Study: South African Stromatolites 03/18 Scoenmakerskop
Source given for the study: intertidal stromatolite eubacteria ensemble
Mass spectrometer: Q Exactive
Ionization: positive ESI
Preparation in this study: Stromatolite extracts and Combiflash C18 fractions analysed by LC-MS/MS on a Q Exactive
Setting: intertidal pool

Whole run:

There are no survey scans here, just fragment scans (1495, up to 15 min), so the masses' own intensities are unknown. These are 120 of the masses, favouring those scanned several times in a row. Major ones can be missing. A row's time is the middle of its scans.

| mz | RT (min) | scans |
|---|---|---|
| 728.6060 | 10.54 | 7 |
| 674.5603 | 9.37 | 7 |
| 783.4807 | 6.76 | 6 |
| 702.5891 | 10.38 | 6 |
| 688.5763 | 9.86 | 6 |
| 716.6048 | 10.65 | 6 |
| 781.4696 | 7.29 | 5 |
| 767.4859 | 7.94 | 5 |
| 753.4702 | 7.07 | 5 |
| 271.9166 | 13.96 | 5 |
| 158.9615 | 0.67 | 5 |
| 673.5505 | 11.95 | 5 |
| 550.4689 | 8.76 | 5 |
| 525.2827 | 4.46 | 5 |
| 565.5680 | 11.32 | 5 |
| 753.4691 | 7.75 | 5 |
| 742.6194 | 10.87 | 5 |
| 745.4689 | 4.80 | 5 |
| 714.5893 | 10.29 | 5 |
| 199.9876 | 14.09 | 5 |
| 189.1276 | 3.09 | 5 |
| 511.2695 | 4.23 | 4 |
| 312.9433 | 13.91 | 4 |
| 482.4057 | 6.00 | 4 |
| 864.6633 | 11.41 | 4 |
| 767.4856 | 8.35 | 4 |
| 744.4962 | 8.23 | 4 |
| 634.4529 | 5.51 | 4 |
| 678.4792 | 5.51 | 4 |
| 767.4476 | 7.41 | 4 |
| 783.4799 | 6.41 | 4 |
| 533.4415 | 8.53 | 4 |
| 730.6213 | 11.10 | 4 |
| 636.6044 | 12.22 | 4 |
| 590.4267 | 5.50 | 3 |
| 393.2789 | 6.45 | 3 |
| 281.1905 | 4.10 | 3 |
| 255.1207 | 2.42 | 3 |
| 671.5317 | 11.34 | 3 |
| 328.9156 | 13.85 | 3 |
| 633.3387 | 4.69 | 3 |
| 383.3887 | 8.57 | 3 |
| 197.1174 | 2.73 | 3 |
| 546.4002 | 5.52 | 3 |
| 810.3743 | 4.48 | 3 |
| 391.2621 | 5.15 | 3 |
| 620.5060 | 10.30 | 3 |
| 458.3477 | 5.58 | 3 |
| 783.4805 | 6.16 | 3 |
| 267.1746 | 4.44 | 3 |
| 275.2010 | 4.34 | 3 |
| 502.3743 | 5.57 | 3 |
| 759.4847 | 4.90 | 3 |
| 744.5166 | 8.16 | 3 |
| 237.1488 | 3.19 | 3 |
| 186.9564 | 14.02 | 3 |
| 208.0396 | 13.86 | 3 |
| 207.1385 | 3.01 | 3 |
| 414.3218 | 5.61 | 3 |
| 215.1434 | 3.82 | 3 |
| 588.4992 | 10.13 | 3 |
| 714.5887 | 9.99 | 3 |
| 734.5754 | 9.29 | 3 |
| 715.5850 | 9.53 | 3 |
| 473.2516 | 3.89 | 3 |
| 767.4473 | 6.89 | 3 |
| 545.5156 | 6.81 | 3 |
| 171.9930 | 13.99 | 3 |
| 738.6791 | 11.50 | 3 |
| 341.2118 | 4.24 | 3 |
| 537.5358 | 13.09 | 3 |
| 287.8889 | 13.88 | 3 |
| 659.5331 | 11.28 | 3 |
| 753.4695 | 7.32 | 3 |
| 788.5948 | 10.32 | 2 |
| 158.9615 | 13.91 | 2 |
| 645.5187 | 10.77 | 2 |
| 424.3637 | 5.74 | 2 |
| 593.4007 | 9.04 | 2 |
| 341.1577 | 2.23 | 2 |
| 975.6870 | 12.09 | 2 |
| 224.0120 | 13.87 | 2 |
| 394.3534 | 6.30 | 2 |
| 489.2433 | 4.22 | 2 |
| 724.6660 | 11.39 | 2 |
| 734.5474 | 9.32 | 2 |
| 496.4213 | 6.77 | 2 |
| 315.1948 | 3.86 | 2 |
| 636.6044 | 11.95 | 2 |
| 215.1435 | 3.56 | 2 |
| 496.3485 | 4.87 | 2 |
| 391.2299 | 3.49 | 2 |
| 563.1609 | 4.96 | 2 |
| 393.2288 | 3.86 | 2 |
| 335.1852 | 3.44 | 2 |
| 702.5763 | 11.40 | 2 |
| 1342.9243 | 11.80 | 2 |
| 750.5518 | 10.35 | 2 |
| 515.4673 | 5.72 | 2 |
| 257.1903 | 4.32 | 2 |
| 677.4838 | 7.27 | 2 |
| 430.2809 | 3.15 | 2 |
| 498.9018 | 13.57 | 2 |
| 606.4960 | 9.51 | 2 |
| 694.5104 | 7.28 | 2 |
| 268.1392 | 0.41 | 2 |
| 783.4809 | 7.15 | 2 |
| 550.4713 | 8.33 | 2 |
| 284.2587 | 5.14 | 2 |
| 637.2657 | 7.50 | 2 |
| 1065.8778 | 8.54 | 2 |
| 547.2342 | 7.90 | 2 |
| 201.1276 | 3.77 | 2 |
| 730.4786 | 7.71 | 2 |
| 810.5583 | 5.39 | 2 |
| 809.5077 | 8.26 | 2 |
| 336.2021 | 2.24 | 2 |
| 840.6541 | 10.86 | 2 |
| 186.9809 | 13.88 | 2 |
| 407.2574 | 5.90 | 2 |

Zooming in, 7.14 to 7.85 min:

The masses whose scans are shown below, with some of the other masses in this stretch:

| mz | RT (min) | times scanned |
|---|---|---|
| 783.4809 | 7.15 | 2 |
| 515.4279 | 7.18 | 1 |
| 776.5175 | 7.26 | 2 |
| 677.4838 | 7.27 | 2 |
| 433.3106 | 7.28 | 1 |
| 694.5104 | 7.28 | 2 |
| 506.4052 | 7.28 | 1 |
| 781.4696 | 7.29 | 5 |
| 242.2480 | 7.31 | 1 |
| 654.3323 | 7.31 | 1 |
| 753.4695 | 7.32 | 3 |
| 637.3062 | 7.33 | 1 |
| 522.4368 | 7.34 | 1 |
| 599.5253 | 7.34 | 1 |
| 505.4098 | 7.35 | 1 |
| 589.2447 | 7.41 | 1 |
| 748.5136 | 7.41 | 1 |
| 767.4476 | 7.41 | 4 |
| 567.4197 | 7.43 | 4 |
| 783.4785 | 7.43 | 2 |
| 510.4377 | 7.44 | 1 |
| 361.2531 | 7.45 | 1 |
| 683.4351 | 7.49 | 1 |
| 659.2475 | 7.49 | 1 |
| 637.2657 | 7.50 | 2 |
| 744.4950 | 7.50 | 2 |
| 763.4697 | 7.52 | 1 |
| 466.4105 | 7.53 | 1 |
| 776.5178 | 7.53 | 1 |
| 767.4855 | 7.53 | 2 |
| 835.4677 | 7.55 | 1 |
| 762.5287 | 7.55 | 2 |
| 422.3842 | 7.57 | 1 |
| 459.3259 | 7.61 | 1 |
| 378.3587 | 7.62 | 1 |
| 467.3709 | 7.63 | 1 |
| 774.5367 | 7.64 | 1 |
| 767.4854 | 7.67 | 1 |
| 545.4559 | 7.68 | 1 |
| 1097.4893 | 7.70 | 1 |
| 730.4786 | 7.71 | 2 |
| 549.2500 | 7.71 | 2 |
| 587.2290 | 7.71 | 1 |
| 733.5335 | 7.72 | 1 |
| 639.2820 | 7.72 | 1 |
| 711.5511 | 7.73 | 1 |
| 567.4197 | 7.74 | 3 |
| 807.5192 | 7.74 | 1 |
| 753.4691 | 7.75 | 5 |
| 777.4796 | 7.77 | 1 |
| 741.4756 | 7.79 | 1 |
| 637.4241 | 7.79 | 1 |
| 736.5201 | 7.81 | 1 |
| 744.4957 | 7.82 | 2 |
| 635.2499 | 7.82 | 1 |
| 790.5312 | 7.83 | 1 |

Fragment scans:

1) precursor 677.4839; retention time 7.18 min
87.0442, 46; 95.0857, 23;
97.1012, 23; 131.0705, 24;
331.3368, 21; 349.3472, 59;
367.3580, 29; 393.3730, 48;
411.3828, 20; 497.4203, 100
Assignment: Tentative composition C36H69O11+.
Peak assignments: 497.4203 C30H57O5+; 411.3828 C26H51O3+; 393.3730 C26H49O2+; 367.3580 C24H47O2+; 349.3472 C24H45O+; 331.3368 C24H43+; 131.0705 C6H11O3+; 97.1012 C7H13+; 95.0857 C7H11+; 87.0442 C4H7O2+

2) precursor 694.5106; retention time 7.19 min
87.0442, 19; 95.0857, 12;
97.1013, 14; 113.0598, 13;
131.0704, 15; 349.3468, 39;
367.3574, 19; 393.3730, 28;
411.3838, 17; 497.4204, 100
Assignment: Candidate ion formulas, none certain: C36H72NO11+, score 0.65. The first would be C36H68O11 as [M+NH4]+. If C36H72NO11+: assigned product ions: 497.4204 C30H57O5+, 411.3838 C26H51O3+, 393.3730 C26H49O2+, 367.3574 C24H47O2+, 349.3468 C24H45O+, 131.0704 C6H11O3+, 113.0598 C6H9O2+, 97.1013 C7H13+, 95.0857 C7H11+, 87.0442 C4H7O2+.

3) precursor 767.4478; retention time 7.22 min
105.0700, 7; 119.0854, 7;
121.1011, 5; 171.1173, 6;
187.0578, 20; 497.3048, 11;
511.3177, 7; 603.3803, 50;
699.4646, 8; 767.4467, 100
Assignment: Ion C46H64NaO8+, likely [M+Na]+ of C46H64O8; structure open. Likely class: Prenol lipids.
Peak assignments: 767.4467 precursor; 699.4646 C45H63O6+ (CHNaO2 lost); 603.3803 C40H52NaO3+; 511.3177 C33H44NaO3+; 187.0578 C6H12NaO5+; 171.1173 C13H15+; 121.1011 C9H13+; 119.0854 C9H11+; 105.0700 C8H9+

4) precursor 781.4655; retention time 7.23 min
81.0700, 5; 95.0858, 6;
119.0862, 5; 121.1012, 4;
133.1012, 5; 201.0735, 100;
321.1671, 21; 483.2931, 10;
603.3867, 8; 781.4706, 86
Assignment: By mass alone: 119.0862 C9H11+, 95.0858 C7H11+.

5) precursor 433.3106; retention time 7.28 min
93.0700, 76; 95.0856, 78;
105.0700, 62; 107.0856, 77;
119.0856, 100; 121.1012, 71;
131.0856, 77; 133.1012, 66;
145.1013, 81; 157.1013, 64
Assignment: Ion formula C30H41O2+; adduct and structure open.
Peak assignments: 157.1013 C12H13+; 145.1013 C11H13+; 133.1012 C10H13+; 131.0856 C10H11+; 121.1012 C9H13+; 119.0856 C9H11+; 107.0856 C8H11+; 105.0700 C8H9+; 95.0856 C7H11+; 93.0700 C7H9+

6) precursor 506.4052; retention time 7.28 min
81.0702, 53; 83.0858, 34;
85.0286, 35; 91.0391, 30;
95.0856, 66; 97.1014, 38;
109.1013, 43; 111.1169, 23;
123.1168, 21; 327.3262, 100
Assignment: Tentative composition C27H56NO7+.
Peak assignments: 327.3262 C21H43O2+; 123.1168 C9H15+; 111.1169 C8H15+; 109.1013 C8H13+; 97.1014 C7H13+; 95.0856 C7H11+; 91.0391 C3H7O3+; 85.0286 C4H5O2+; 83.0858 C6H11+; 81.0702 C6H9+

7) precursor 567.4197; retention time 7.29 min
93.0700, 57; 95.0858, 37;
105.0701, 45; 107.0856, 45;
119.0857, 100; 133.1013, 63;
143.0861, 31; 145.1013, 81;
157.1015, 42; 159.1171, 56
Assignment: Ion formula C40H55O2+; adduct and structure open.
Peak assignments: 159.1171 C12H15+; 157.1015 C12H13+; 145.1013 C11H13+; 143.0861 C11H11+; 133.1013 C10H13+; 119.0857 C9H11+; 107.0856 C8H11+; 105.0701 C8H9+; 95.0858 C7H11+; 93.0700 C7H9+

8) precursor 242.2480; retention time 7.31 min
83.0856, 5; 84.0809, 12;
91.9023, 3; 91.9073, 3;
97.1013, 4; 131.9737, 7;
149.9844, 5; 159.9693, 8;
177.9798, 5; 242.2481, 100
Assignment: Ion C15H32NO+, likely [M+H]+ of C15H31NO; structure open.

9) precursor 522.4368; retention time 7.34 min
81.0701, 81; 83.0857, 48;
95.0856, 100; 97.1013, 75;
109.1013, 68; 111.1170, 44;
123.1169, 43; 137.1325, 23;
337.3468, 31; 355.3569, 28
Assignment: Candidate ion formulas, none certain: C28H60NO7+, score 0.59. The first would be C28H56O7 as [M+NH4]+. If C28H60NO7+: assigned ions: 355.3569 C23H47O2+, 137.1325 C10H17+, 123.1169 C9H15+, 111.1170 C8H15+, 109.1013 C8H13+, 97.1013 C7H13+, 95.0856 C7H11+, 83.0857 C6H11+, 81.0701 C6H9+.

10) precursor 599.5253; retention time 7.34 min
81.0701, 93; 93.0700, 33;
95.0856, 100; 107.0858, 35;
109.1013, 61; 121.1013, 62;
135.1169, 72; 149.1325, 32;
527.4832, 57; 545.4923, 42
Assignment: Ion C36H71O6+, likely [M+H]+ of C36H70O6; structure open.
Peak assignments: 545.4923 C36H65O3+ (3 H2O lost); 527.4832 C36H63O2+; 149.1325 C11H17+; 135.1169 C10H15+; 121.1013 C9H13+; 109.1013 C8H13+; 107.0858 C8H11+; 95.0856 C7H11+; 93.0700 C7H9+; 81.0701 C6H9+

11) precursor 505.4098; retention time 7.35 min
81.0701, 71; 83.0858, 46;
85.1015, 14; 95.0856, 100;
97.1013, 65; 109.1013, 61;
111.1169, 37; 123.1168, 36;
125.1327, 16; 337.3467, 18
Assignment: Candidate ion formulas, none certain: C28H57O7+, score 0.78. The first would be C28H56O7 as [M+H]+. If C28H57O7+: peaks explained: 337.3467 C23H45O+, 125.1327 C9H17+, 123.1168 C9H15+, 111.1169 C8H15+, 109.1013 C8H13+, 97.1013 C7H13+, 95.0856 C7H11+, 85.1015 C6H13+, 83.0858 C6H11+, 81.0701 C6H9+.

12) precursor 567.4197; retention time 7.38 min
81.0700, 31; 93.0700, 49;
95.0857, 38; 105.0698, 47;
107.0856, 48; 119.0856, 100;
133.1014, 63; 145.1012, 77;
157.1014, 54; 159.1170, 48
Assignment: Ion formula C40H55O2+; adduct and structure open.
Peak assignments: 159.1170 C12H15+; 157.1014 C12H13+; 145.1012 C11H13+; 133.1014 C10H13+; 119.0856 C9H11+; 107.0856 C8H11+; 105.0698 C8H9+; 95.0857 C7H11+; 93.0700 C7H9+; 81.0700 C6H9+

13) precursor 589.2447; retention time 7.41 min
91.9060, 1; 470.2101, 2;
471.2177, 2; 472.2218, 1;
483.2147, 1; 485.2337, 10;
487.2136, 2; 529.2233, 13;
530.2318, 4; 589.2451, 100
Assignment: Tentative composition C35H33N4O5+.
Peak assignments: 589.2451 precursor; 529.2233 C33H29N4O3+ (C2H4O2 lost); 487.2136 C31H27N4O2+; 483.2147 C29H29N3O4+•
Possible structures for C35H32N4O5 [M+H]+ (probability): 27% C=CC1=C(C)c2cc3[nH]c(c(C=CC(=O)O)c3C)c3c4nc(cc5[nH]c(cc1n2)c(C)c5CC)C(C)=C4C(=O)C3C(=O)OC; 73% something else

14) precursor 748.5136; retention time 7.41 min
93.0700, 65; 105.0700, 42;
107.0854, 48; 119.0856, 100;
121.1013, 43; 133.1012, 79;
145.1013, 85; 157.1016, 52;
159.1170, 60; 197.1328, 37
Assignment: Tentative composition C46H70NO7+. Another ion of the same compound would help confirm this.
Peak assignments: 197.1328 C15H17+; 159.1170 C12H15+; 157.1016 C12H13+; 145.1013 C11H13+; 133.1012 C10H13+; 121.1013 C9H13+; 119.0856 C9H11+; 107.0854 C8H11+; 105.0700 C8H9+; 93.0700 C7H9+

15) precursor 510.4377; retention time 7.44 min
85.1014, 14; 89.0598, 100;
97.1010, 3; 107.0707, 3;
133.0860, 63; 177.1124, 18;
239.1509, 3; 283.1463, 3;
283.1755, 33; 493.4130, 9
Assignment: Ion C27H60NO7+, likely [M+NH4]+ of C27H56O7; structure open. Likely class: Organooxygen compounds.
Peak assignments: 283.1755 C12H27O7+; 85.1014 C6H13+
Possible structures for C27H56O7 [M+NH4]+ (probability): 50% CCCCCCCCCCCCCCCOCCOCCOCCOCCOCCOCCO; 50% something else

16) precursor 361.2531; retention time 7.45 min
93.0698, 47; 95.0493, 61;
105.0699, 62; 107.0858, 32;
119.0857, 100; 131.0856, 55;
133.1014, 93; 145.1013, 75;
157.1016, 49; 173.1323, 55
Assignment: Candidate ion formulas, none certain: C26H33O+, score 0.90. If C26H33O+: peaks explained: 173.1323 C13H17+, 157.1016 C12H13+, 145.1013 C11H13+, 133.1014 C10H13+, 131.0856 C10H11+, 119.0857 C9H11+, 107.0858 C8H11+, 105.0699 C8H9+, 95.0493 C6H7O+, 93.0698 C7H9+. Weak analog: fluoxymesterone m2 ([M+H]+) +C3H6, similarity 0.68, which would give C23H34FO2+.

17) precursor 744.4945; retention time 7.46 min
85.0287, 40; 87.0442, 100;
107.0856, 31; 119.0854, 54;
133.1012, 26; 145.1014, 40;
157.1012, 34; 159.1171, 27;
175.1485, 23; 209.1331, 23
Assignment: By mass alone: 159.1171 C12H15+, 157.1012 C12H13+, 145.1014 C11H13+, 133.1012 C10H13+, 119.0854 C9H11+, 107.0856 C8H11+, 87.0442 C4H7O2+, 85.0287 C4H5O2+. Candidate ion formulas, none certain: C45H66N3O6+, score 0.08.

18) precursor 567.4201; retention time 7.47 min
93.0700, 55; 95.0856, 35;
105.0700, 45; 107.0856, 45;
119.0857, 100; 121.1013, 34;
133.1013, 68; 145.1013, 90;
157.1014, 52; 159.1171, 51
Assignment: Ion formula C40H55O2+; adduct and structure open. Likely class: Prenol lipids.
Peak assignments: 159.1171 C12H15+; 157.1014 C12H13+; 145.1013 C11H13+; 133.1013 C10H13+; 121.1013 C9H13+; 119.0857 C9H11+; 107.0856 C8H11+; 105.0700 C8H9+; 95.0856 C7H11+; 93.0700 C7H9+

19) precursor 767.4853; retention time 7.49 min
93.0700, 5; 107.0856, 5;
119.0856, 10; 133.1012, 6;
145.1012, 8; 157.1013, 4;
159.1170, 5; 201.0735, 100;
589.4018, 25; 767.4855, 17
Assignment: Ion C47H68NaO7+, likely [M+Na]+ of C47H68O7; structure open.
Peak assignments: 767.4855 precursor; 589.4018 C40H54NaO2+; 201.0735 C7H14NaO5+; 159.1170 C12H15+; 145.1012 C11H13+; 133.1012 C10H13+; 119.0856 C9H11+; 107.0856 C8H11+; 93.0700 C7H9+

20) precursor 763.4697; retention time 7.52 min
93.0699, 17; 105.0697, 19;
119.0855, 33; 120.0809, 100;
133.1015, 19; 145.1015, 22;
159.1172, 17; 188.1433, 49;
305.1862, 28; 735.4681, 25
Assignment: By mass alone: 159.1172 C12H15+, 145.1015 C11H13+, 133.1015 C10H13+, 120.0809 C8H10N+, 119.0855 C9H11+, 105.0697 C8H9+, 93.0699 C7H9+. Often a marker: 120.0809 (phenylalanine immonium); isomers are possible.

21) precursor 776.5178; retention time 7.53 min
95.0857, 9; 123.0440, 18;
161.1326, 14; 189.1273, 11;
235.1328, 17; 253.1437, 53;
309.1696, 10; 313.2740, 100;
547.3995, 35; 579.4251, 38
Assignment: By mass alone: 161.1326 C12H17+, 123.0440 C7H7O2+, 95.0857 C7H11+.

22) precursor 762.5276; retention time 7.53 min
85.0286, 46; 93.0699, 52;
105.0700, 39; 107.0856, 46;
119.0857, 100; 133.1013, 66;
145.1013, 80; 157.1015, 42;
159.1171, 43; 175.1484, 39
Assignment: Elutes with scan 19, and together they fit one molecule, C47H68O7, as [M+Na]+ there and [M+NH4]+ here. The ion is then C47H72NO7+.
Peak assignments: 175.1484 C13H19+; 159.1171 C12H15+; 157.1015 C12H13+; 145.1013 C11H13+; 133.1013 C10H13+; 119.0857 C9H11+; 107.0856 C8H11+; 105.0700 C8H9+; 93.0699 C7H9+; 85.0286 C4H5O2+

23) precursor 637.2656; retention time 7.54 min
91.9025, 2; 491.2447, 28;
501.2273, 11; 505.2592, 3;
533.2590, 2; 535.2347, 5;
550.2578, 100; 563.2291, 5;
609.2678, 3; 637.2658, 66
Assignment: Candidate ion formulas, none certain: C35H41O11+, score 0.69. The first would be C35H40O11 as [M+H]+. If C35H41O11+: peaks explained: 563.2291 C32H35O9+, 535.2347 C31H35O8+, 501.2273 C31H33O6+, 491.2447 C30H35O6+.

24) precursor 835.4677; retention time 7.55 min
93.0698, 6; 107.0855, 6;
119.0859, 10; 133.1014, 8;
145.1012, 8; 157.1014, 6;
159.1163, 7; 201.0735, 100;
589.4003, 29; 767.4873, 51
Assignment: By mass alone: 159.1163 C12H15+, 157.1014 C12H13+, 145.1012 C11H13+, 133.1014 C10H13+, 119.0859 C9H11+, 107.0855 C8H11+, 93.0698 C7H9+.

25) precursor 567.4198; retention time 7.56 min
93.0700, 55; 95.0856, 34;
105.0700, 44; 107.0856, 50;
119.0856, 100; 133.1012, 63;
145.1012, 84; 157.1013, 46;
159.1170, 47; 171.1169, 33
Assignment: Ion formula C40H55O2+; adduct and structure open.
Peak assignments: 171.1169 C13H15+; 159.1170 C12H15+; 157.1013 C12H13+; 145.1012 C11H13+; 133.1012 C10H13+; 119.0856 C9H11+; 107.0856 C8H11+; 105.0700 C8H9+; 95.0856 C7H11+; 93.0700 C7H9+

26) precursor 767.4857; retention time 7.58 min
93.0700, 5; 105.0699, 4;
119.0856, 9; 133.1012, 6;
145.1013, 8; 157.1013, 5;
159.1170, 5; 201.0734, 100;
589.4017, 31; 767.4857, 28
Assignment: Ion C47H68NaO7+, likely [M+Na]+ of C47H68O7; structure open.
Peak assignments: 767.4857 precursor; 589.4017 C40H54NaO2+; 201.0734 C7H14NaO5+; 159.1170 C12H15+; 157.1013 C12H13+; 145.1013 C11H13+; 133.1012 C10H13+; 119.0856 C9H11+; 93.0700 C7H9+

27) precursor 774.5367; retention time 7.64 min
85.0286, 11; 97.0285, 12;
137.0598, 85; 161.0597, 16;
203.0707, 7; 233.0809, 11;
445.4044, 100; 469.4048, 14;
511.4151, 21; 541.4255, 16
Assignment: By mass alone: 97.0285 C5H5O2+, 85.0286 C4H5O2+.

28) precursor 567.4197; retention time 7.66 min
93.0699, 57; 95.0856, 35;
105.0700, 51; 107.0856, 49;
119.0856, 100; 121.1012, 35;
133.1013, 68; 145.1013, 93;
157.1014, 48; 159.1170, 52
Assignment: Ion formula C40H55O2+; adduct and structure open. Likely class: Prenol lipids.
Peak assignments: 159.1170 C12H15+; 157.1014 C12H13+; 145.1013 C11H13+; 133.1013 C10H13+; 121.1012 C9H13+; 119.0856 C9H11+; 107.0856 C8H11+; 105.0700 C8H9+; 95.0856 C7H11+; 93.0699 C7H9+

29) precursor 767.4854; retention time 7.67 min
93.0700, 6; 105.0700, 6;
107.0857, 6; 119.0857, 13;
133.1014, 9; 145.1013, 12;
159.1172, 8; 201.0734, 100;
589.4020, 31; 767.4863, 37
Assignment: Ion C47H68NaO7+, likely [M+Na]+ of C47H68O7; structure open. Likely class: Prenol lipids.
Peak assignments: 767.4863 precursor; 589.4020 C40H54NaO2+; 201.0734 C7H14NaO5+; 159.1172 C12H15+; 145.1013 C11H13+; 133.1014 C10H13+; 119.0857 C9H11+; 107.0857 C8H11+; 105.0700 C8H9+; 93.0700 C7H9+

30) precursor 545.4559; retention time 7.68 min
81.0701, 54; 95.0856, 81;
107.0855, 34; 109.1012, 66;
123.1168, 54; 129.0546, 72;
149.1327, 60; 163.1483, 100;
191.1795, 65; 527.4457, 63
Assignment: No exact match. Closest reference: a known compound, CC(=O)OC(C)(C)C1CCC(C)(C2CCC3(C)C2CCC2C4(C)CCC(O)C(C)(C)C4CCC23C)O1 ([M+H]+ 503.4095), shifted by +42.0470 (+C3H6). That gives C35H60O4 ([M+H]+). Treat the relationship as a lead only.
Peak assignments: 527.4457 C35H59O3+ (H2O lost); 191.1795 C14H23+; 163.1483 C12H19+; 149.1327 C11H17+; 123.1168 C9H15+; 109.1012 C8H13+; 107.0855 C8H11+; 95.0856 C7H11+; 81.0701 C6H9+

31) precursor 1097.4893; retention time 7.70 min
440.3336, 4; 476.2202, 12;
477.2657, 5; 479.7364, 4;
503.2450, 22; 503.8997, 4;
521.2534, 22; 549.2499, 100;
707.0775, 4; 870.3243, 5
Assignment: Tentative composition C66H65N8O8+. Another ion of the same compound would help confirm this. Much of the strong signal is not assigned to this ion.

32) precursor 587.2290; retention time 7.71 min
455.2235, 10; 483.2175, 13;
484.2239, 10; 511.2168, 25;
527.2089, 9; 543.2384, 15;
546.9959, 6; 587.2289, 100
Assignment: Ion C35H31N4O5+, likely [M+H]+ of C35H30N4O5; structure open.

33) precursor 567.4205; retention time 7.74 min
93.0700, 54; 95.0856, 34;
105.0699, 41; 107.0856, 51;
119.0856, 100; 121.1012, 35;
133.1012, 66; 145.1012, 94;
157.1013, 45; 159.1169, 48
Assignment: Ion formula C40H55O2+; adduct and structure open.
Peak assignments: 159.1169 C12H15+; 157.1013 C12H13+; 145.1012 C11H13+; 133.1012 C10H13+; 121.1012 C9H13+; 119.0856 C9H11+; 107.0856 C8H11+; 105.0699 C8H9+; 95.0856 C7H11+; 93.0700 C7H9+

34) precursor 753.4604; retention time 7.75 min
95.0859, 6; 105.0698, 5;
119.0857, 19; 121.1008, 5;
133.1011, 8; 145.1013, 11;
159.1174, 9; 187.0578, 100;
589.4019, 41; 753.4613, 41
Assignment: By mass alone: 159.1174 C12H15+, 145.1013 C11H13+, 133.1011 C10H13+, 121.1008 C9H13+, 119.0857 C9H11+, 105.0698 C8H9+, 95.0859 C7H11+.

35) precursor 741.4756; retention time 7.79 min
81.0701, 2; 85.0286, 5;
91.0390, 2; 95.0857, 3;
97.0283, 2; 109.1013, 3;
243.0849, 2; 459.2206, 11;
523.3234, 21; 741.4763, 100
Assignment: Tentative composition C40H69O12+. This scan alone may not settle the call.

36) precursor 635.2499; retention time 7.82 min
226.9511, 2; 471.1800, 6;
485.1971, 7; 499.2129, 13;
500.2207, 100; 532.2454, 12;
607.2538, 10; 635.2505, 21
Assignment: Candidate ion formulas, none certain: C35H39O11+, score 0.67. The first would be C35H38O11 as [M+H]+. If C35H39O11+: fragments: 607.2538 C34H39O10+, 499.2129 C31H31O6+, 485.1971 C30H29O6+, 471.1800 C29H27O6+.

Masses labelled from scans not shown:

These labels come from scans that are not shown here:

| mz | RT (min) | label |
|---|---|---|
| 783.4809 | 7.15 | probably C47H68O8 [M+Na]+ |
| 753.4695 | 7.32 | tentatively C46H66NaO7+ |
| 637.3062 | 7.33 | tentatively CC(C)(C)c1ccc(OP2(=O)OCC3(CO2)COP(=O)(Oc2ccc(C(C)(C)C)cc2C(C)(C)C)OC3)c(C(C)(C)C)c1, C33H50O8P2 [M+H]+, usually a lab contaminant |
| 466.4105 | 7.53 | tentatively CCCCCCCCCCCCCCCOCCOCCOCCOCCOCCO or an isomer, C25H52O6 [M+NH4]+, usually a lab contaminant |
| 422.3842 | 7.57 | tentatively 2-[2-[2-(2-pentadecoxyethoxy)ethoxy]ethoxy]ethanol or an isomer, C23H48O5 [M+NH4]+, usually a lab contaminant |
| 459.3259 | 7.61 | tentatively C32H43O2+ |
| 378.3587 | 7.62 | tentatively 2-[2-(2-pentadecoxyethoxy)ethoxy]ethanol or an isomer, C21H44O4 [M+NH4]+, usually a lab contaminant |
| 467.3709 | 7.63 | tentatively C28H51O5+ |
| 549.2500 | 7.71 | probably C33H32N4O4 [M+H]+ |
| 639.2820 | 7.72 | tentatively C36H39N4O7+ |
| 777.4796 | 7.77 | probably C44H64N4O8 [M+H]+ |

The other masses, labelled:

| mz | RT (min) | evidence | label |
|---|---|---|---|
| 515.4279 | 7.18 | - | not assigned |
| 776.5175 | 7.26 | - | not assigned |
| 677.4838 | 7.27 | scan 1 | tentatively C36H69O11+ |
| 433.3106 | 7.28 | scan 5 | C30H41O2+ |
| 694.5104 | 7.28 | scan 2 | not assigned |
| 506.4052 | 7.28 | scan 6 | tentatively C27H56NO7+ |
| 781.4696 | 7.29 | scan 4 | not assigned |
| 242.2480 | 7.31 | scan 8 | probably C15H31NO [M+H]+ |
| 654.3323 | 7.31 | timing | probably [M+NH4]+ of the molecule that gives 637.3062 (C33H50O8P2), usually a lab contaminant |
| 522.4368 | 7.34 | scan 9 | not assigned |
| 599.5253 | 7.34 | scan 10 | probably C36H70O6 [M+H]+ |
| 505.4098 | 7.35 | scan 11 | not assigned |
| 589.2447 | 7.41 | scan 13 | tentatively C35H33N4O5+ |
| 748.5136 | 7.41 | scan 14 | tentatively C46H70NO7+ |
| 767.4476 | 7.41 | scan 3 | probably C46H64O8 [M+Na]+ |
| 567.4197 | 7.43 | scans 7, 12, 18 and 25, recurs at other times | C40H55O2+ (perhaps background, or a peak's tail) |
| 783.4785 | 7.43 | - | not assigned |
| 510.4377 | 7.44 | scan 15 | probably C27H56O7 [M+NH4]+ |
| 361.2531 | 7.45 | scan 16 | not assigned |
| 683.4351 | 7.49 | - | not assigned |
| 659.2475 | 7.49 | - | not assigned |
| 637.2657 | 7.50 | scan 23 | not assigned |
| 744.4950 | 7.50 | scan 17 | not assigned |
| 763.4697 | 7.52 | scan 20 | not assigned |
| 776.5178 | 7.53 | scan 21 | not assigned |
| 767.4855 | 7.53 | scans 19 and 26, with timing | probably [M+Na]+ of the molecule that gives 762.5287 (C47H68O7) |
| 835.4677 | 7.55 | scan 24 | not assigned |
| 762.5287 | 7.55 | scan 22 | probably C47H68O7 [M+NH4]+ |
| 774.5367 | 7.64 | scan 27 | not assigned |
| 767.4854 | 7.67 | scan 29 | probably C47H68O7 [M+Na]+ |
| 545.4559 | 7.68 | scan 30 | probably C35H60O4 [M+H]+ |
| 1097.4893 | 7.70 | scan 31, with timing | probably [2M+H]+ of the molecule that gives 549.2500 (C33H32N4O4) |
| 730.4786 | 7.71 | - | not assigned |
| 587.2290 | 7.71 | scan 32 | probably C35H30N4O5 [M+H]+ |
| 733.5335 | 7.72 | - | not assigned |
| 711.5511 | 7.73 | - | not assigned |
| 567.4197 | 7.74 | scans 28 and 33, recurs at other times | C40H55O2+ (perhaps background, or a peak's tail) |
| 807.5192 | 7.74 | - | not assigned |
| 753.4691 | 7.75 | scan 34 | not assigned |
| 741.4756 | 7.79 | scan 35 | tentatively C40H69O12+ |
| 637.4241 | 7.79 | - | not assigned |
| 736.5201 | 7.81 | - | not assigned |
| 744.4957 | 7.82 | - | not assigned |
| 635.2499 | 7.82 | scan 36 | not assigned |
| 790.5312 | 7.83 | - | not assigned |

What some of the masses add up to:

- At 7.33 min, 2 masses probably come from one molecule, tentatively CC(C)(C)c1ccc(OP2(=O)OCC3(CO2)COP(=O)(Oc2ccc(C(C)(C)C)cc2C(C)(C)C)OC3)c(C(C)(C)C)c1 (C33H50O8P2), usually a lab contaminant: 637.3062 [M+H]+ and 654.3323 [M+NH4]+.
- At 7.55 min, 2 masses probably come from one molecule, C47H68O7: 762.5287 [M+NH4]+ and 767.4855 [M+Na]+.
- At 7.71 min, 2 masses probably come from one molecule, C33H32N4O4: 549.2500 [M+H]+ and 1097.4893 [2M+H]+.